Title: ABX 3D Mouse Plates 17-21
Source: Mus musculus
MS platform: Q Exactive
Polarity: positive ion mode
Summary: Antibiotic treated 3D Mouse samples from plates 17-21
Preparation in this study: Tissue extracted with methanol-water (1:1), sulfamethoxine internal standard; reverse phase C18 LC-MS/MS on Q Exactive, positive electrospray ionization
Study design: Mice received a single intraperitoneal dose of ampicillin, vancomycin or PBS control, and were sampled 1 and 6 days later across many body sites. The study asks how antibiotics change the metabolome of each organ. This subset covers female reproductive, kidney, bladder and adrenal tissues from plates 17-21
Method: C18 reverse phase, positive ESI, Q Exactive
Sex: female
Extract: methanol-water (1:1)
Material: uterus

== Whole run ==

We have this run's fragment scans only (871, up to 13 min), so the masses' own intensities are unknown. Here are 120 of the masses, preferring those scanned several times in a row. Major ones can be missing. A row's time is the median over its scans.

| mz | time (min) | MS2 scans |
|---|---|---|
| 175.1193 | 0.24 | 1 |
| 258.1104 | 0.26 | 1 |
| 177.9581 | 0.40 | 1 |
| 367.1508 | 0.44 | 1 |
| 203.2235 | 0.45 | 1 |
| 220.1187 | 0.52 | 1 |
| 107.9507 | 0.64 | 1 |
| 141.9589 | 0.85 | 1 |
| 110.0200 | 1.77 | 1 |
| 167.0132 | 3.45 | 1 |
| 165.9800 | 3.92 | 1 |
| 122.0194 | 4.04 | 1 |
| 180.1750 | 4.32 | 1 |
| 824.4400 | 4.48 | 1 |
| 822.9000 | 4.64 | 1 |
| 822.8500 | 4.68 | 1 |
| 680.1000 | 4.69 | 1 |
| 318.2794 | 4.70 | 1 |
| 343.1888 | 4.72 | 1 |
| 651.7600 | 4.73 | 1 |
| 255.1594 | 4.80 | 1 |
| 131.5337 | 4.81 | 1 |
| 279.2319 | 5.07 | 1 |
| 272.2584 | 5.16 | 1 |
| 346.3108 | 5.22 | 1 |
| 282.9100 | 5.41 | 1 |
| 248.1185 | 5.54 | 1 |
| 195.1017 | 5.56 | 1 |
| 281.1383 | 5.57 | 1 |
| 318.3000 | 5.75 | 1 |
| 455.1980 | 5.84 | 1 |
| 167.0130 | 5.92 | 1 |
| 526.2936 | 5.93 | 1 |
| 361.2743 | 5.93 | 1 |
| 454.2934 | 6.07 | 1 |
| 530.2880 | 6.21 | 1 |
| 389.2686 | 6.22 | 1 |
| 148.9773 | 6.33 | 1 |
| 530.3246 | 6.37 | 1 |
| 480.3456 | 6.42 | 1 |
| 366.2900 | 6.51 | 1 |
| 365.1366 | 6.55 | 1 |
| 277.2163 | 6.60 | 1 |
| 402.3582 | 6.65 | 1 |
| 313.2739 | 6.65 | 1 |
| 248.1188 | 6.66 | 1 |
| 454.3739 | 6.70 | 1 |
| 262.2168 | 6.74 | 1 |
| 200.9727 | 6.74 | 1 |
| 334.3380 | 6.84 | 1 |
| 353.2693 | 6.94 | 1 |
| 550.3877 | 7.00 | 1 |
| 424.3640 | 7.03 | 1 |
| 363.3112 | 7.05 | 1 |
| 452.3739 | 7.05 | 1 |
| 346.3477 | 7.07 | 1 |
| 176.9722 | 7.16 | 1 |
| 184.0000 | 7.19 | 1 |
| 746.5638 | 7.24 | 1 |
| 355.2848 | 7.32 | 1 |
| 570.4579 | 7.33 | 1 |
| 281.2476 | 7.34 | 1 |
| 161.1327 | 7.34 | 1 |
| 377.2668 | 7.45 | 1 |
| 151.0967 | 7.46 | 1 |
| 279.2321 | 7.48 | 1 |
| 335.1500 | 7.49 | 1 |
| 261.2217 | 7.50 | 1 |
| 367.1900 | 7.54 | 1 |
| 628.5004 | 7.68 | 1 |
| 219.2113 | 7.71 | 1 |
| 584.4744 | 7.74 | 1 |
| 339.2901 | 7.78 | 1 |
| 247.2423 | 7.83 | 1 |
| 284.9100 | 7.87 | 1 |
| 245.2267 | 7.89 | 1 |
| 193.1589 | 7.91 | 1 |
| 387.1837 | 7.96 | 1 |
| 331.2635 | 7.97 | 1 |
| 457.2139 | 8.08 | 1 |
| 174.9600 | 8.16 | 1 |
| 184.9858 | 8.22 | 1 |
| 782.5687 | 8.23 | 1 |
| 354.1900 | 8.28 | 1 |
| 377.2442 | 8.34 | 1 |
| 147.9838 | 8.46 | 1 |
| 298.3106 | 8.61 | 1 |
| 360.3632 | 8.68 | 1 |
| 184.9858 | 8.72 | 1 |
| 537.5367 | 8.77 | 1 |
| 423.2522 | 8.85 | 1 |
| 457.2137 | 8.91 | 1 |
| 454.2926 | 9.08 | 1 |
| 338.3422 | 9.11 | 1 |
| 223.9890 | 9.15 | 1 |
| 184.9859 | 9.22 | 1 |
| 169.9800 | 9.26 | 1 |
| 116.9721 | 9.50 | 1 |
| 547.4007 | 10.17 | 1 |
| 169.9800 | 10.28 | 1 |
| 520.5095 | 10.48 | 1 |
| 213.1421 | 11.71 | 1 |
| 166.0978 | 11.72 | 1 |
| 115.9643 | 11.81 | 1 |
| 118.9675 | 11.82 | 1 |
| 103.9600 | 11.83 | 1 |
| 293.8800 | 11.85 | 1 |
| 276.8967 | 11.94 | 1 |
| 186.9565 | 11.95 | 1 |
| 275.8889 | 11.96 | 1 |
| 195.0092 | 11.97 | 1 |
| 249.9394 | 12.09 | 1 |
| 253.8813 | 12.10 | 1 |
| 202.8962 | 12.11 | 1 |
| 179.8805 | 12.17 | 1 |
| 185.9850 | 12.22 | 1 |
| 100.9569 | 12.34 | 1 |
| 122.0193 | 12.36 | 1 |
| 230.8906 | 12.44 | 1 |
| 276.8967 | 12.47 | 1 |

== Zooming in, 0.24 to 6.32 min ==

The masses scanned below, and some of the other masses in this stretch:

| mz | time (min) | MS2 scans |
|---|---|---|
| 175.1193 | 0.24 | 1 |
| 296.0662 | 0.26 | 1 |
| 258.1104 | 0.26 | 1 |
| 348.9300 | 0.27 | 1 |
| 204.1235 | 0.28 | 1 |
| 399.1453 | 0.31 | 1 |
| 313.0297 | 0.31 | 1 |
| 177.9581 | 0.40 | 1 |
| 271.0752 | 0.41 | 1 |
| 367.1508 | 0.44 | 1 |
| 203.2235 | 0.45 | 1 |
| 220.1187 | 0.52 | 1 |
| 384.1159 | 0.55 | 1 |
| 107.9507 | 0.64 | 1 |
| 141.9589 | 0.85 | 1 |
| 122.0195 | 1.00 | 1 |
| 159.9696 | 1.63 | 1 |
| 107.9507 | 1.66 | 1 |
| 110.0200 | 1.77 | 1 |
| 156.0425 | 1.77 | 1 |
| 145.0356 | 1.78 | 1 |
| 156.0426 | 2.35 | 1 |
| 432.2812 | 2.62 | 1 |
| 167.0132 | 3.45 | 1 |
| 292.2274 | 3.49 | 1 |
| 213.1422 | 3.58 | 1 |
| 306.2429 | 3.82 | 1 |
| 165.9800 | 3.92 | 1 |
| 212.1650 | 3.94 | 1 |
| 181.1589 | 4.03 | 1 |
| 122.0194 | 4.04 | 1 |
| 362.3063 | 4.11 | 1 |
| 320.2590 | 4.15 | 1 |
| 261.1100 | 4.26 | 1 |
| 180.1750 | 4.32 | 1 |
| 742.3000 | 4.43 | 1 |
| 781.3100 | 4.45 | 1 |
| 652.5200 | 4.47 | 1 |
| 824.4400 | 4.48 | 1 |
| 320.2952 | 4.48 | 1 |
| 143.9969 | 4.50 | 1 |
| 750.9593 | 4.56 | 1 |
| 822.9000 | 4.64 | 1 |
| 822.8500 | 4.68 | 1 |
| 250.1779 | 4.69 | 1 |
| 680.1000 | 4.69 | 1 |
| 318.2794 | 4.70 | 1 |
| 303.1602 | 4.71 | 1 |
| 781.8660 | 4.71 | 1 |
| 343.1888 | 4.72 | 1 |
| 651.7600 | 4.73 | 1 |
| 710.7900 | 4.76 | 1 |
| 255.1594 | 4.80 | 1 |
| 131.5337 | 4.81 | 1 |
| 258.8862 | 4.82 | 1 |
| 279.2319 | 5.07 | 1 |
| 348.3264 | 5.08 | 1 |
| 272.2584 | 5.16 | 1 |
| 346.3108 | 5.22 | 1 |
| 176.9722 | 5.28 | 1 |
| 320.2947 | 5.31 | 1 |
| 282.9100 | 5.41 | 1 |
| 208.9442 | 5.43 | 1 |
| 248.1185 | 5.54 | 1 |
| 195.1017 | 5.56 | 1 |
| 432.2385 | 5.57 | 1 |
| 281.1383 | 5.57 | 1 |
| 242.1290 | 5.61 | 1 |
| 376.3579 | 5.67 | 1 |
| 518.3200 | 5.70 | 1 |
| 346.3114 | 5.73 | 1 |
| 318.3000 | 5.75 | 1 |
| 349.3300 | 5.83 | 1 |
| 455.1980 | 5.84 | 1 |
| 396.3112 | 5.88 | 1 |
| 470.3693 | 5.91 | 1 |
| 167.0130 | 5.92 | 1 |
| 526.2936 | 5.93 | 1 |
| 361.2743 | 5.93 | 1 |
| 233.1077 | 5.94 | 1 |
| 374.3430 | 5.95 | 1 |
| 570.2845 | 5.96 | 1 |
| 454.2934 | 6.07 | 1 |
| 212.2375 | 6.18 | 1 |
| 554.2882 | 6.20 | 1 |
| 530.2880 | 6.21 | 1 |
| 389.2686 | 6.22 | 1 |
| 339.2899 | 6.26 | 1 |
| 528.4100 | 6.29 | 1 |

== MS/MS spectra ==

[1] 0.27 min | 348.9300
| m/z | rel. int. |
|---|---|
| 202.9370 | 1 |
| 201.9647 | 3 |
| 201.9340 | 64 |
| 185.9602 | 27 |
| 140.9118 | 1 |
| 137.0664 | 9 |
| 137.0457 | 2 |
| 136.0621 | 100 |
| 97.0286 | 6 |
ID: Likely inorganic or metal-containing ion.

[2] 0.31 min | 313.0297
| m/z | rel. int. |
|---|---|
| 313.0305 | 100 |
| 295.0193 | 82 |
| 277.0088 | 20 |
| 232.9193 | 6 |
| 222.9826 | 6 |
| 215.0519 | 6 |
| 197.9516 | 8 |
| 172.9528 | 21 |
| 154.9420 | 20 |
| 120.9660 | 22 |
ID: Likely formula C7H15O10P ([M+Na]+, ion C7H15NaO10P+).
Peaks: 295.0193 C7H13NaO9P+; 313.0305 precursor

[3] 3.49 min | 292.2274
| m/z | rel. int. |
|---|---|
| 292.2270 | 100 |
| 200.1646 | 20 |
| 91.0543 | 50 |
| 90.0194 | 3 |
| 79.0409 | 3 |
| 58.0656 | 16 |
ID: Likely formula C18H30NO2 ([M]+, ion C18H30NO2+).
Ranked candidates for C18H30NO2 [M]+: C[N+](C)(CCCCCCCCC(=O)O)Cc1ccccc1 (in silico), p=0.13; other, p=0.87
Peaks: 58.0656 C3H8N+; 91.0543 C7H7+; 200.1646 C11H22NO2+; 292.2270 precursor

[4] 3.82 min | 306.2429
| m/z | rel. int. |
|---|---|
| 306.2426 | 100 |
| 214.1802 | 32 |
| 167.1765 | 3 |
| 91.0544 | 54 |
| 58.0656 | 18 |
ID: Likely formula C19H32NO2 ([M]+, ion C19H32NO2+). Likely class: Benzene and substituted derivatives.
Ranked candidates for C19H32NO2 [M]+: C[N+](C)(CCCCCCCCCC(=O)O)Cc1ccccc1 (in silico), p=0.21; other, p=0.79
Peaks: 58.0656 C3H8N+; 91.0544 C7H7+; 214.1802 C12H24NO2+; 306.2426 precursor

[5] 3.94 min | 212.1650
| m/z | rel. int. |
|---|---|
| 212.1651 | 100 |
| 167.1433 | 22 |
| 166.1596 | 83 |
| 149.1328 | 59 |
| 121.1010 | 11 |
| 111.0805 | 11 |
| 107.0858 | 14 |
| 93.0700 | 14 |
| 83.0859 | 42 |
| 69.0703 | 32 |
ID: Composition C12H22NO2+; not identified further.
Peaks: 69.0703 C5H9+; 83.0859 C6H11+; 93.0700 C7H9+; 107.0858 C8H11+; 111.0805 C7H11O+; 121.1010 C9H13+; 149.1328 C11H17+; 166.1596 C11H20N+; 167.1433 C11H19O+; 212.1651 precursor

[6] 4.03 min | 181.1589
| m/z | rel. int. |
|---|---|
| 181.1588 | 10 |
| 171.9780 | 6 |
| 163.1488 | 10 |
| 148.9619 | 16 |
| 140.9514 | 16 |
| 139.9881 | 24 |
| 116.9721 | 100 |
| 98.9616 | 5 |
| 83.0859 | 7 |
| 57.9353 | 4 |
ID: Composition C12H21O+; not identified further. Much of the strong signal is not assigned to this ion.

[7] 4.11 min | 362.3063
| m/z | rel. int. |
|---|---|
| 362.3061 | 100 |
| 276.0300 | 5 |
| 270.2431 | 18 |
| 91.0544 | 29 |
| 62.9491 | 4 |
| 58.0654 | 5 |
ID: Composition C23H40NO2+; not identified further.
Peaks: 58.0654 C3H8N+; 91.0544 C7H7+; 270.2431 C16H32NO2+; 362.3061 precursor

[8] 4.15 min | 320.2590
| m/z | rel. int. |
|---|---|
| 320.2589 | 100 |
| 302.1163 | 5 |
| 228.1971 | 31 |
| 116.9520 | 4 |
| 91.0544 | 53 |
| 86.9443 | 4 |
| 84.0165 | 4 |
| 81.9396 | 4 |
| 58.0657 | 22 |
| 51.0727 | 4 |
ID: Likely formula C20H34NO2 ([M]+, ion C20H34NO2+).
Ranked candidates for C20H34NO2 [M]+: C[N+](C)(CCCCCCCCCCC(=O)O)Cc1ccccc1 (in silico), p=0.17; other, p=0.83
Peaks: 58.0657 C3H8N+; 91.0544 C7H7+; 228.1971 C13H26NO2+; 320.2589 precursor

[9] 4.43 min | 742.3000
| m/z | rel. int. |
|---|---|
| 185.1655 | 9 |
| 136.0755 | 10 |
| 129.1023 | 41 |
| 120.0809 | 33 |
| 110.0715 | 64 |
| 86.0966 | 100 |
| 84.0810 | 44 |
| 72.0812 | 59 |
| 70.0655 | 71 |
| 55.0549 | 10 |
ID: Tentative formulas, best first: C28H48N5O18+ 0.62. Top candidate: [M+H]+ of C28H47N5O18. Under C28H48N5O18+: fragment formulas: 185.1655 C10H21N2O+, 136.0755 C8H10NO+, 129.1023 C6H13N2O+, 120.0809 C8H10N+, 110.0715 C5H8N3+, 86.0966 C5H12N+, 84.0810 C5H10N+, 72.0812 C4H10N+, 70.0655 C4H8N+, 55.0549 C4H7+.

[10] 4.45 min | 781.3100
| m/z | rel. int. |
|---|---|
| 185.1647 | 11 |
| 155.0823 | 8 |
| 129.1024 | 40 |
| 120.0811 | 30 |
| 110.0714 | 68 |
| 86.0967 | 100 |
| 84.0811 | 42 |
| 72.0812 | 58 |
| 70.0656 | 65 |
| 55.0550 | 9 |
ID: Low-mass fragments fit 155.0823 C7H11N2O2+, 129.1024 C6H13N2O+, 120.0811 C8H10N+, 110.0714 C5H8N3+, 86.0967 C5H12N+, 84.0811 C5H10N+, 72.0812 C4H10N+, 70.0656 C4H8N+.

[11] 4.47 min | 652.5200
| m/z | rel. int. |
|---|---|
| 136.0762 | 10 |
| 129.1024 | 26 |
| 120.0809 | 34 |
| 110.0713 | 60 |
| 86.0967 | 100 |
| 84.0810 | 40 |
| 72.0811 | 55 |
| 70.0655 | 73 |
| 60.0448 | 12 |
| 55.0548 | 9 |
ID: Low-mass fragments fit 136.0762 C8H10NO+, 129.1024 C6H13N2O+, 120.0809 C8H10N+, 110.0713 C5H8N3+, 86.0967 C5H12N+, 84.0810 C5H10N+, 72.0811 C4H10N+, 70.0655 C4H8N+, 60.0448 C2H6NO+, 55.0548 C4H7+.

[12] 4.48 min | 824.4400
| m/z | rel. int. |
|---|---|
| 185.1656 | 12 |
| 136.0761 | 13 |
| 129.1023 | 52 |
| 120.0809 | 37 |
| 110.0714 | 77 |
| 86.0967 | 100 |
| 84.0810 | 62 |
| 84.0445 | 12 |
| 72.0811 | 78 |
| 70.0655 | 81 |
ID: Low-mass fragments fit 136.0761 C8H10NO+, 129.1023 C6H13N2O+, 120.0809 C8H10N+, 110.0714 C5H8N3+, 86.0967 C5H12N+, 84.0810 C5H10N+, 84.0445 C4H6NO+, 72.0811 C4H10N+, 70.0655 C4H8N+.

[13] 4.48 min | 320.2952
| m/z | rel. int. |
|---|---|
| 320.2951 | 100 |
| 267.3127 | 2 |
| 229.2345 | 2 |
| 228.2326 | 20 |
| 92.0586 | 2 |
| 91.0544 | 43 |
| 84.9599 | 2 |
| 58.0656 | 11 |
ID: Likely formula C21H38NO ([M]+, ion C21H38NO+). Likely class: Benzene and substituted derivatives.
Ranked candidates for C21H38NO [M]+: benzyl-(12-hydroxydodecyl)-dimethylazanium, C[N+](C)(CCCCCCCCCCCCO)Cc1ccccc1, p=0.48; benzyl-(2-hydroxydodecyl)-dimethylazanium, CCCCCCCCCCC(O)C[N+](C)(C)Cc1ccccc1, p=0.12; benzyl-(11-hydroxydodecyl)-dimethylazanium, CC(O)CCCCCCCCCC[N+](C)(C)Cc1ccccc1, p=0.10; other, p=0.30
Peaks: 58.0656 C3H8N+; 91.0544 C7H7+; 228.2326 C14H30NO+; 320.2951 precursor

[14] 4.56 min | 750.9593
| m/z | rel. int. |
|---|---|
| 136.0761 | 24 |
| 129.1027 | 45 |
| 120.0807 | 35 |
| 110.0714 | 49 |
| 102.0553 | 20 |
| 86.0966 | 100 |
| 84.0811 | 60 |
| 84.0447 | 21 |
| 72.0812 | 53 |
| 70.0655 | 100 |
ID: Low-mass fragments fit 136.0761 C8H10NO+, 129.1027 C6H13N2O+, 120.0807 C8H10N+, 110.0714 C5H8N3+, 102.0553 C4H8NO2+, 86.0966 C5H12N+, 84.0811 C5H10N+, 84.0447 C4H6NO+, 72.0812 C4H10N+, 70.0655 C4H8N+.

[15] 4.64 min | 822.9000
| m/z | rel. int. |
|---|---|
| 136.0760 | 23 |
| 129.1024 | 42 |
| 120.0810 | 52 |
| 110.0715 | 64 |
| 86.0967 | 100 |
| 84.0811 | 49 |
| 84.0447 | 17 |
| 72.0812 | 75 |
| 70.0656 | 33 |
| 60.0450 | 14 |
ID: Low-mass fragments fit 136.0760 C8H10NO+, 129.1024 C6H13N2O+, 120.0810 C8H10N+, 110.0715 C5H8N3+, 86.0967 C5H12N+, 84.0811 C5H10N+, 84.0447 C4H6NO+, 72.0812 C4H10N+, 70.0656 C4H8N+, 60.0450 C2H6NO+.

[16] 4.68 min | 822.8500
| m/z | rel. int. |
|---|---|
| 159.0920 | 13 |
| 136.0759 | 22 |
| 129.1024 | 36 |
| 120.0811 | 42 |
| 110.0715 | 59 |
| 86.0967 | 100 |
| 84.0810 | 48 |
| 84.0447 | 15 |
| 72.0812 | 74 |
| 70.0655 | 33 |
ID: Low-mass fragments fit 159.0920 C10H11N2+, 136.0759 C8H10NO+, 129.1024 C6H13N2O+, 120.0811 C8H10N+, 110.0715 C5H8N3+, 86.0967 C5H12N+, 84.0810 C5H10N+, 84.0447 C4H6NO+, 72.0812 C4H10N+, 70.0655 C4H8N+.

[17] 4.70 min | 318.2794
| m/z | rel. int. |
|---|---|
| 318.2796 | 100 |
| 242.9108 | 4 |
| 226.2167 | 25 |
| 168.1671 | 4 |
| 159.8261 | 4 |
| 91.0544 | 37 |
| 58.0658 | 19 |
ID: Composition C21H36NO+; not identified further. Likely class: Benzene and substituted derivatives.
Peaks: 58.0658 C3H8N+; 91.0544 C7H7+; 226.2167 C14H28NO+; 318.2796 precursor

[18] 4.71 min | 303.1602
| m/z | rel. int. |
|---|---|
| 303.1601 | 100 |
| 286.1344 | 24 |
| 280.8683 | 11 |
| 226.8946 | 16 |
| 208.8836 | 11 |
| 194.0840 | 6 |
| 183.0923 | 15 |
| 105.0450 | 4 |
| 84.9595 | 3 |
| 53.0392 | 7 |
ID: Mass differences fit NH3 to 286.1344. Low-mass fragments fit 105.0450 C6H5N2+, 53.0392 C4H5+.

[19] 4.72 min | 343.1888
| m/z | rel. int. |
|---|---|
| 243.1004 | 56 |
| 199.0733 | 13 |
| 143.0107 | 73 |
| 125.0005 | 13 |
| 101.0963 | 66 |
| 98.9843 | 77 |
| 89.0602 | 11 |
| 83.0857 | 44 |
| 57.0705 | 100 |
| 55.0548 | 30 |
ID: Likely formula C14H31O7P ([M+H]+, ion C14H32O7P+). Likely class: Organic phosphoric acids and derivatives.
Peaks: 55.0548 C4H7+; 57.0705 C4H9+; 83.0857 C6H11+; 89.0602 C4H9O2+; 98.9843 H4O4P+; 101.0963 C6H13O+; 125.0005 C2H6O4P+; 143.0107 C2H8O5P+; 199.0733 C6H16O5P+; 243.1004 C8H20O6P+

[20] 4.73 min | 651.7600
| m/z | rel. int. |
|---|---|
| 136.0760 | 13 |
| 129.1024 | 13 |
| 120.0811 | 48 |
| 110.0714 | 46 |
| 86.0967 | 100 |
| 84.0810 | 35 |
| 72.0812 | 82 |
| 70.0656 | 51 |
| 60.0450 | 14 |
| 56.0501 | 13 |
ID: Low-mass fragments fit 136.0760 C8H10NO+, 129.1024 C6H13N2O+, 120.0811 C8H10N+, 110.0714 C5H8N3+, 86.0967 C5H12N+, 84.0810 C5H10N+, 72.0812 C4H10N+, 70.0656 C4H8N+, 60.0450 C2H6NO+, 56.0501 C3H6N+.

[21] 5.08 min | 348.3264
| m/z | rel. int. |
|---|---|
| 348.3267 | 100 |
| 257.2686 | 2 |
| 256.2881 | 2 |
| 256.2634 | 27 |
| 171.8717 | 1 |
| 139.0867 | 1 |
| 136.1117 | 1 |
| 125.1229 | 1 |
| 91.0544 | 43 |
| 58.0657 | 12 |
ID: Composition C23H42NO+; not identified further. Likely class: Benzene and substituted derivatives.
Peaks: 58.0657 C3H8N+; 91.0544 C7H7+; 256.2634 C16H34NO+; 348.3267 precursor

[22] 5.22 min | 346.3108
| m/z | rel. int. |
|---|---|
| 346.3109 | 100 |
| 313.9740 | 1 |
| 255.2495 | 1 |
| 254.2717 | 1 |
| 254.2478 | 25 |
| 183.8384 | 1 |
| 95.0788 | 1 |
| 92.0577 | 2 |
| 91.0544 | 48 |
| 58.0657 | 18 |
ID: Likely formula C23H40NO ([M]+, ion C23H40NO+).
Ranked candidates for C23H40NO [M]+: CC(=O)CCCCCCCCCCCC[N+](C)(C)Cc1ccccc1, p=0.56; other, p=0.44
Peaks: 58.0657 C3H8N+; 91.0544 C7H7+; 254.2478 C16H32NO+; 346.3109 precursor

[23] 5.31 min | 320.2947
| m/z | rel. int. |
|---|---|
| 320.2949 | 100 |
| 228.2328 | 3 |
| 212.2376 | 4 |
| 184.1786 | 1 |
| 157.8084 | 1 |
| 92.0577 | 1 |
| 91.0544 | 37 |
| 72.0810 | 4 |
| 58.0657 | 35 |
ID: Likely formula C21H38NO ([M]+, ion C21H38NO+). Likely class: Benzene and substituted derivatives.
Peaks: 58.0657 C3H8N+; 72.0810 C4H10N+; 91.0544 C7H7+; 212.2376 C14H30N+; 228.2328 C14H30NO+; 320.2949 precursor

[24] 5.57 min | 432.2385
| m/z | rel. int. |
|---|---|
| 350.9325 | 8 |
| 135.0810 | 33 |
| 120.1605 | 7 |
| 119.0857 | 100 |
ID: Composition C24H34NO6+; not identified further.
Peaks: 119.0857 C9H11+; 135.0810 C9H11O+

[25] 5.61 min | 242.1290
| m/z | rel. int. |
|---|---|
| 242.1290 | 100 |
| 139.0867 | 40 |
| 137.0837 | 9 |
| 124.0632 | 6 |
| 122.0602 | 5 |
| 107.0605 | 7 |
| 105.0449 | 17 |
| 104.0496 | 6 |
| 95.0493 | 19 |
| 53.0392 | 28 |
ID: Likely formula C14H15N3O ([M+H]+, ion C14H16N3O+). Likely class: Benzene and substituted derivatives.
Ranked candidates for C14H15N3O [M+H]+: 2-methoxy-5-methyl-4-phenyldiazenylaniline, COc1cc(N=Nc2ccccc2)c(C)cc1N, p=0.46; 5-methoxy-2-methyl-4-phenyldiazenylaniline, COc1cc(N)c(C)cc1N=Nc1ccccc1, p=0.09; 5-methoxy-2-methyl-3-phenyldiazenylaniline, COc1cc(N)c(C)c(N=Nc2ccccc2)c1, p=0.04; other, p=0.41
Peaks: 53.0392 C4H5+; 95.0493 C6H7O+; 104.0496 C7H6N+; 105.0449 C6H5N2+; 107.0605 C6H7N2+; 122.0602 C7H8NO+; 124.0632 C6H8N2O+•; 137.0837 C8H11NO+•; 139.0867 C7H11N2O+; 242.1290 precursor

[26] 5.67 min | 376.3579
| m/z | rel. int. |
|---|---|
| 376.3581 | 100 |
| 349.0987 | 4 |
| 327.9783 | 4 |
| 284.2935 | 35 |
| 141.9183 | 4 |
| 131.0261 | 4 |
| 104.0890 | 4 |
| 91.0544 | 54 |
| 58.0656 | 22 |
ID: Low-mass fragments fit 91.0544 C7H7+, 58.0656 C3H8N+.

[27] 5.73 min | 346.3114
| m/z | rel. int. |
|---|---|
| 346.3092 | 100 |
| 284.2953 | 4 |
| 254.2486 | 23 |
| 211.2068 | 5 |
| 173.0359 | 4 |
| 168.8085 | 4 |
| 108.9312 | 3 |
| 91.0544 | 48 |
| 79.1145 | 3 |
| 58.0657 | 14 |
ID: Likely formula C23H40NO ([M]+, ion C23H40NO+). Likely class: Benzene and substituted derivatives.
Peaks: 58.0657 C3H8N+; 91.0544 C7H7+; 211.2068 C14H27O+; 254.2486 C16H32NO+; 346.3092 precursor

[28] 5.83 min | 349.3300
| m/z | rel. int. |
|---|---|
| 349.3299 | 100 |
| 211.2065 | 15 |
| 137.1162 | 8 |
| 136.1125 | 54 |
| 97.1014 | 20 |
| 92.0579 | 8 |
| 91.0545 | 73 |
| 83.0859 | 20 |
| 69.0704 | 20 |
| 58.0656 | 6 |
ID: Tentative composition C23H42NO+. The selected precursor is its M+1 isotope peak.

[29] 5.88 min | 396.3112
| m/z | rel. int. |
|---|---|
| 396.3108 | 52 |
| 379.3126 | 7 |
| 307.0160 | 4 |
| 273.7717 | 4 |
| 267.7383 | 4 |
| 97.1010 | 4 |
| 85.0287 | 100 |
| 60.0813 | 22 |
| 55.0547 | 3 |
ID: Composition C23H42NO4+; not identified further. Likely class: Fatty Acyls.
Peaks: 60.0813 C3H10N+; 85.0287 C4H5O2+; 97.1010 C7H13+; 396.3108 precursor

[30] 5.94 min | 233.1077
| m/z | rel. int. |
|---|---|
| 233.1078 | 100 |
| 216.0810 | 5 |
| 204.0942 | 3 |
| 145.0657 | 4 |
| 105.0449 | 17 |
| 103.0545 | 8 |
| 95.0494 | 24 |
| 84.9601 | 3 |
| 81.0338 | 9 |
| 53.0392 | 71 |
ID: Likely formula C16H12N2 ([M+H]+, ion C16H13N2+).
Ranked candidates for C16H12N2 [M+H]+: naphthalen-1-yl(phenyl)diazene, c1ccc(N=Nc2cccc3ccccc23)cc1, p=0.08; naphthalen-2-yl(phenyl)diazene, c1ccc(N=Nc2ccc3ccccc3c2)cc1, p=0.03; other, p=0.89
Peaks: 53.0392 C4H5+; 103.0545 C8H7+; 105.0449 C6H5N2+; 216.0810 C16H10N+; 233.1078 precursor

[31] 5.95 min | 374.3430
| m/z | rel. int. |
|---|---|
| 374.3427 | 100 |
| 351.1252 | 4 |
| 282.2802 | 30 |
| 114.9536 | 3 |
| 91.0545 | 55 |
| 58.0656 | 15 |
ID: Likely formula C25H44NO ([M]+, ion C25H44NO+). Likely class: Benzene and substituted derivatives.
Ranked candidates for C25H44NO [M]+: benzyl-hexadecanoyl-dimethylazanium, CCCCCCCCCCCCCCCC(=O)[N+](C)(C)Cc1ccccc1, p=0.16; CC(=O)CCCCCCCCCCCCCC[N+](C)(C)Cc1ccccc1 (in silico), p=0.14; other, p=0.70
Peaks: 58.0656 C3H8N+; 91.0545 C7H7+; 282.2802 C18H36NO+; 374.3427 precursor

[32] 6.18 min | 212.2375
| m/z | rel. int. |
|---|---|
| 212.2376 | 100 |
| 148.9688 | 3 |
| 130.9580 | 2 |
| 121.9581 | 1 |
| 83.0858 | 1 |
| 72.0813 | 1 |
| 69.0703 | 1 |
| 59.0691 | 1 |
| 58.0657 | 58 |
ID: Composition C14H30N+; not identified further.
Peaks: 58.0657 C3H8N+; 212.2376 precursor

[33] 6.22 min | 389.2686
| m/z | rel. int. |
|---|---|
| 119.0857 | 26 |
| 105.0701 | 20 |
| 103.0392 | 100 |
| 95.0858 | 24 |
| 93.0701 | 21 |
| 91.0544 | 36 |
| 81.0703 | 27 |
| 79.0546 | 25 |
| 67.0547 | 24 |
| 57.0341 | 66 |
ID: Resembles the [M+H]+ spectrum of FA 20:4 amide of threonine (m/z 406.2952); the precursor differs by -H3N. Ion formula C24H37O4+. The formula is firmer than the structure.
Peaks: 57.0341 C3H5O+; 67.0547 C5H7+; 79.0546 C6H7+; 81.0703 C6H9+; 91.0544 C7H7+; 93.0701 C7H9+; 95.0858 C7H11+; 103.0392 C4H7O3+; 105.0701 C8H9+; 119.0857 C9H11+

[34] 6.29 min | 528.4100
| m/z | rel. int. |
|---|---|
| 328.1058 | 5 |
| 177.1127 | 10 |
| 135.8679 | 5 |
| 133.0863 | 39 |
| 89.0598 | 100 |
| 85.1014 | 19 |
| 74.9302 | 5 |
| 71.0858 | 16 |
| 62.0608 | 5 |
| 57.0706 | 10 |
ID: Tentatively CCCCCCCCCCOCCOCCOCCOCCOCCOCCOCCOCCO or a related isomer (C26H54O9, [M+NH4]+).
Peaks: 57.0706 C4H9+; 71.0858 C5H11+; 85.1014 C6H13+; 89.0598 C4H9O2+; 133.0863 C6H13O3+; 177.1127 C8H17O4+

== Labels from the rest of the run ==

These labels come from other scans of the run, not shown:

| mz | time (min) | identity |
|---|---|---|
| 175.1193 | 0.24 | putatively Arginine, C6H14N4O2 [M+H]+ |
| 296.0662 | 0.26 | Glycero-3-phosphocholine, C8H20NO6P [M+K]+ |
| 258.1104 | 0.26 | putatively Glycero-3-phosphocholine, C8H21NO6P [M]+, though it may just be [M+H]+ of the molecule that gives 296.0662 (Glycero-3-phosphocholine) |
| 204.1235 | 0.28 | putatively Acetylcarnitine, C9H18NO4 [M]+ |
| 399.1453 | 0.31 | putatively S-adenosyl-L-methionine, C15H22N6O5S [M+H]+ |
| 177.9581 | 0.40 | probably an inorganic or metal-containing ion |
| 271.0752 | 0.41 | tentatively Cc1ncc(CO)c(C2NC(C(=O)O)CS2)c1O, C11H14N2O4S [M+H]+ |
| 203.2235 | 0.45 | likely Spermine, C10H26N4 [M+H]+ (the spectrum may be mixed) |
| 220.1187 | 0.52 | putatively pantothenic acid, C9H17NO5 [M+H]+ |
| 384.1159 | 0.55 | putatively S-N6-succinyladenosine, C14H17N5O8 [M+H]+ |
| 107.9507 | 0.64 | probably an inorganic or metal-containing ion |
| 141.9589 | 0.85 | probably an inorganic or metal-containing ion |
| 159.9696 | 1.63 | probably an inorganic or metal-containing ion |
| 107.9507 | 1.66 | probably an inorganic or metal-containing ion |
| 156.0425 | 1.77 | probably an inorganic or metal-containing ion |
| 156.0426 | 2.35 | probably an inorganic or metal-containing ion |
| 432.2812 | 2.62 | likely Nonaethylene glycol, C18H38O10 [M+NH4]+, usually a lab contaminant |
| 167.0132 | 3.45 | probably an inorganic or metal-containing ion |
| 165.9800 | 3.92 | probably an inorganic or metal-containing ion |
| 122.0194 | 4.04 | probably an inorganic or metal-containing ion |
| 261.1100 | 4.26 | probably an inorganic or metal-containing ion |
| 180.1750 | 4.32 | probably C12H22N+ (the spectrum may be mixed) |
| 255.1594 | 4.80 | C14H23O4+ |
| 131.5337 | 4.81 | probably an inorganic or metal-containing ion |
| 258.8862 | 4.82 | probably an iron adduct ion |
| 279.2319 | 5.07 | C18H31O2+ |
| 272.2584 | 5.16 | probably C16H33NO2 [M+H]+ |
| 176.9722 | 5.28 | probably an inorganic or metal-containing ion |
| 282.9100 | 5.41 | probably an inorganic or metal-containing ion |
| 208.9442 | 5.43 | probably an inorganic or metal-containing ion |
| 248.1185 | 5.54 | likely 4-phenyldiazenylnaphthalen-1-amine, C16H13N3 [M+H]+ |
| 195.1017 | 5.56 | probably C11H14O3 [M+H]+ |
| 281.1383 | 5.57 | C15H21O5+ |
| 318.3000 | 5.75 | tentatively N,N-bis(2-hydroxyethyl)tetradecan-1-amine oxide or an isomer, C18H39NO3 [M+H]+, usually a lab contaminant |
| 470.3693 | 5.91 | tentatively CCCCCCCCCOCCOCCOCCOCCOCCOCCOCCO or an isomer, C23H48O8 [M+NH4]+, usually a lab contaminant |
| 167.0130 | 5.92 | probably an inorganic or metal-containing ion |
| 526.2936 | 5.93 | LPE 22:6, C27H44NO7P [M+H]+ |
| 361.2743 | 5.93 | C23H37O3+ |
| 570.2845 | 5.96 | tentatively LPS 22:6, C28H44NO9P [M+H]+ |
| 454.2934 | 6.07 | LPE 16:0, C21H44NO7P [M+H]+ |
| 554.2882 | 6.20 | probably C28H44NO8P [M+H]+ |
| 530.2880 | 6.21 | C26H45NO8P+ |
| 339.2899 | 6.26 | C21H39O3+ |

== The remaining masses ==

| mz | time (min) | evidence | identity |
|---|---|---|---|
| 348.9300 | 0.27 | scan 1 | probably an inorganic or metal-containing ion |
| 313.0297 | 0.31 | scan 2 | probably C7H15O10P [M+Na]+ |
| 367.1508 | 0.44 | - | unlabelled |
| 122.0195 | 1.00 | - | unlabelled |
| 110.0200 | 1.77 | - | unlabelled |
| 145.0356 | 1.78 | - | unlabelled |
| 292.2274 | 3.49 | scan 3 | probably C18H30NO2 [M]+ |
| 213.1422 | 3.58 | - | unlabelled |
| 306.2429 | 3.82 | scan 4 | probably C19H32NO2 [M]+ |
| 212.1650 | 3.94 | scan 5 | C12H22NO2+ |
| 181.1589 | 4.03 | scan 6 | probably C12H21O+ (the spectrum may be mixed) |
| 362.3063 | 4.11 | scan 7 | C23H40NO2+ |
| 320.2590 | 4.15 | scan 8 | probably C20H34NO2 [M]+ |
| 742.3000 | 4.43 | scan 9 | unlabelled |
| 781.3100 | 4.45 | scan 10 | unlabelled |
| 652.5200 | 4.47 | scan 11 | unlabelled |
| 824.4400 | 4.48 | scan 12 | unlabelled |
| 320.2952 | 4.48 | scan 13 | probably C21H38NO [M]+ |
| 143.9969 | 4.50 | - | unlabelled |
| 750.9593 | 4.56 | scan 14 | unlabelled |
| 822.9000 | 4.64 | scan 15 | unlabelled |
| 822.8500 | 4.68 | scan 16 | unlabelled |
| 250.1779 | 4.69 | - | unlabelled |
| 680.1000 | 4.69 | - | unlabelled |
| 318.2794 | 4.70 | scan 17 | C21H36NO+ |
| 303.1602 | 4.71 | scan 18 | unlabelled |
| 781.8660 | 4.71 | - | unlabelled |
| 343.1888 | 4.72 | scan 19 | probably C14H31O7P [M+H]+ |
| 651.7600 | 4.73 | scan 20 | unlabelled |
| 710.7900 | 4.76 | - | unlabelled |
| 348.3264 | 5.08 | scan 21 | C23H42NO+ |
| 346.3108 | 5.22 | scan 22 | probably C23H40NO [M]+ |
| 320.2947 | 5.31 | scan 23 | probably C21H38NO [M]+ |
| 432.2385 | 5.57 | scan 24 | C24H34NO6+ |
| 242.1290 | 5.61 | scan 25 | probably C14H15N3O [M+H]+ |
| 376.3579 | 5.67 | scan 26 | unlabelled |
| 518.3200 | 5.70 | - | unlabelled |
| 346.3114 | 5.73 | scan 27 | probably C23H40NO [M]+ |
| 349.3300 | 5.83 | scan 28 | perhaps an isotope peak of C23H42NO+ |
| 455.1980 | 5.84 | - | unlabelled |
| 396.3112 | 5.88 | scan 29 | C23H42NO4+ |
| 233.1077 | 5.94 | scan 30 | probably C16H12N2 [M+H]+ |
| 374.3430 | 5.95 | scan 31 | probably C25H44NO [M]+ |
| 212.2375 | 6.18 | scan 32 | C14H30N+ |
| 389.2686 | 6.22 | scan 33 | C24H37O4+ |
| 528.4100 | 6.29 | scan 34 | tentatively CCCCCCCCCCOCCOCCOCCOCCOCCOCCOCCOCCO or an isomer, C26H54O9 [M+NH4]+, usually a lab contaminant |